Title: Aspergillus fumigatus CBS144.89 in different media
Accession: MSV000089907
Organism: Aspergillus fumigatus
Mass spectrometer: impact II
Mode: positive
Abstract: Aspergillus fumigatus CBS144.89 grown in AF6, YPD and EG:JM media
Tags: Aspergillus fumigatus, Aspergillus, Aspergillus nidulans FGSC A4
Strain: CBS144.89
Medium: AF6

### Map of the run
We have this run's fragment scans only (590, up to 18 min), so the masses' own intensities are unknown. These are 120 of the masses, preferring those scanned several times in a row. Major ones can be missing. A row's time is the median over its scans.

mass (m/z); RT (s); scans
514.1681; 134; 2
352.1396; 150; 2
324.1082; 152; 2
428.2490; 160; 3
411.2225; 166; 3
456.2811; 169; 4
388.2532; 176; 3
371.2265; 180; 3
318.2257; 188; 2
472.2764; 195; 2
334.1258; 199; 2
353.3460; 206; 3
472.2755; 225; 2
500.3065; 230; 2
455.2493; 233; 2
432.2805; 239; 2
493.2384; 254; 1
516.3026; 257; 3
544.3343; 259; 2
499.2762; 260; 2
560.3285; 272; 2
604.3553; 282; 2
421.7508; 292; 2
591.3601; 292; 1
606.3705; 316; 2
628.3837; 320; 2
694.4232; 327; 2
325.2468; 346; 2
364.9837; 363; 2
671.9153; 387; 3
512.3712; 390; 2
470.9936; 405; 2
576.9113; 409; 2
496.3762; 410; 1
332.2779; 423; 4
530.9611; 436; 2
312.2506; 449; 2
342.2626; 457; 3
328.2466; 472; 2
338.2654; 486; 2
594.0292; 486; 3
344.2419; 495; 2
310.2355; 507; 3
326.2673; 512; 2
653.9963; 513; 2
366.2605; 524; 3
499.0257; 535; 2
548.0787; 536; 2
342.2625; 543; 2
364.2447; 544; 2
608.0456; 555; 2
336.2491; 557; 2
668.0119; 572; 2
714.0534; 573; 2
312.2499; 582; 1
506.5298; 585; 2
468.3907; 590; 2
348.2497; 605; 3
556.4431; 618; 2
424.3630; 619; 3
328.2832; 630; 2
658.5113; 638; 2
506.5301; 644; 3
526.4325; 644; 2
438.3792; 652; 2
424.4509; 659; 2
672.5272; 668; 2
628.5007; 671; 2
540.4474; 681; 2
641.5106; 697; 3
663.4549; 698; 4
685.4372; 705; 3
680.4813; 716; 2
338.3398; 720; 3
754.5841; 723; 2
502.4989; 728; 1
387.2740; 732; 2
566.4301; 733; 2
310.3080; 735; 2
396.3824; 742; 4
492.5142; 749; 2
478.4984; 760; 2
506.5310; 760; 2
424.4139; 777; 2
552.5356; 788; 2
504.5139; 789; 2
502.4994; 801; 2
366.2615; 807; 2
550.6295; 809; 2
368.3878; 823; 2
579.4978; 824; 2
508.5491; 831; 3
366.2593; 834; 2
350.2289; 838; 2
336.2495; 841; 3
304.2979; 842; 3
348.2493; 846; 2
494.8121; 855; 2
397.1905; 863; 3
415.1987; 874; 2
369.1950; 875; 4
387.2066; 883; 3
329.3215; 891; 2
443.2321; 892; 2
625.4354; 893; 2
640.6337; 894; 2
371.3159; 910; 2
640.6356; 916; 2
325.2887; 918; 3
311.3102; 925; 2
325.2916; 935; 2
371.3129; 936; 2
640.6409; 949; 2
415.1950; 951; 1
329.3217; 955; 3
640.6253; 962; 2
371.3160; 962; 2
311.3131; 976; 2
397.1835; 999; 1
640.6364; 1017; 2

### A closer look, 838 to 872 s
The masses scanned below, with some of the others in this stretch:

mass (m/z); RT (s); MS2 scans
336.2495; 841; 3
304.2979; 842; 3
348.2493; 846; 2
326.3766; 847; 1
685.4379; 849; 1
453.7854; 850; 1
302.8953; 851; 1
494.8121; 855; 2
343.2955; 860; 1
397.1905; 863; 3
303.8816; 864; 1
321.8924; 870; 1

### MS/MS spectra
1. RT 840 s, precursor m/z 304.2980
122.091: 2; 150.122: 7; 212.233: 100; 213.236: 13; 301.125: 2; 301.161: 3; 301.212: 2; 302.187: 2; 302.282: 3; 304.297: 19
Best ion formula, uncertain: C21H38N+. A better scan would help confirm this. Much of the strong signal is not assigned to this ion.

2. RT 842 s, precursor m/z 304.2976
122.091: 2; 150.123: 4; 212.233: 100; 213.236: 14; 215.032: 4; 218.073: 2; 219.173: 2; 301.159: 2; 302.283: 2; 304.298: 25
Best ion formula, uncertain: C21H38N+. A better scan would help confirm this. Much of the strong signal is not assigned to this ion.

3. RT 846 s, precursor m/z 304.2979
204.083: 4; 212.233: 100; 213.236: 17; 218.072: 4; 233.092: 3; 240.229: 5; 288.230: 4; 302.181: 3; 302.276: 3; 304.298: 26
The ion is C21H38N+. A better scan would help confirm this. Much of the strong signal is not assigned to this ion.

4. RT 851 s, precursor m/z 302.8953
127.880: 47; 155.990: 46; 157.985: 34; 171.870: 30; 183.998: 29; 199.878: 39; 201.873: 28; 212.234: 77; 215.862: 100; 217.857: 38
Reads as inorganic or metal-containing ion. (p = 0.80)

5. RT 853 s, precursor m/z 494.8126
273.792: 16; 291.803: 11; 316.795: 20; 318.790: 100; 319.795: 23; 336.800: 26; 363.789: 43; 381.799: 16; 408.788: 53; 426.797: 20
Reads as inorganic or metal-containing ion. (p = 0.80)

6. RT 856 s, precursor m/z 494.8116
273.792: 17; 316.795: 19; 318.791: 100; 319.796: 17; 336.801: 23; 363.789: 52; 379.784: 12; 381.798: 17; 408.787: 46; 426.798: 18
Reads as inorganic or metal-containing ion. (p = 0.80)

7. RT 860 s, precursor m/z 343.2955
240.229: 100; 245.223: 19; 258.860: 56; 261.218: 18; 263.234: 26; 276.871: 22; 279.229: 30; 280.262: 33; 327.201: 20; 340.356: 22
Best ion formula, uncertain: C19H39N2O3+. Much of the strong signal is not assigned to this ion.

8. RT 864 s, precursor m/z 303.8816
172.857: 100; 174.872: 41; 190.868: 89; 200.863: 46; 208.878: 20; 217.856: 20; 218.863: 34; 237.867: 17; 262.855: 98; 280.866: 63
Reads as inorganic or metal-containing ion. (p = 0.80)

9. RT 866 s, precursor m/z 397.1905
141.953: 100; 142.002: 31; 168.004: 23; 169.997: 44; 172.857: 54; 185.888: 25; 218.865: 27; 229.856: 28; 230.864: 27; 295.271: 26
Best ion formula, uncertain: C18H29N4O4S+. Much of the strong signal is not assigned to this ion.

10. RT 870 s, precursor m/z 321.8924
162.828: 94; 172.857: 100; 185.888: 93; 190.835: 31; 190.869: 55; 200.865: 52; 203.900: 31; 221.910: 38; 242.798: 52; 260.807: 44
Reads as inorganic or metal-containing ion. (p = 0.65)

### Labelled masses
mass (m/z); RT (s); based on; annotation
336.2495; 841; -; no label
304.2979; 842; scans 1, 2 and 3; tentatively C21H38N+ (the spectrum may be mixed)
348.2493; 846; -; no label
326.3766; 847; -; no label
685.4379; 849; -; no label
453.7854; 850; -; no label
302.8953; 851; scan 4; probably an inorganic or metal-containing ion
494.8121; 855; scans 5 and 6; probably an inorganic or metal-containing ion
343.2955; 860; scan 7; tentatively C19H39N2O3+ (the spectrum may be mixed)
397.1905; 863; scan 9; tentatively C18H29N4O4S+ (the spectrum may be mixed)
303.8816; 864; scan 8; probably an inorganic or metal-containing ion
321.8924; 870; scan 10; probably an inorganic or metal-containing ion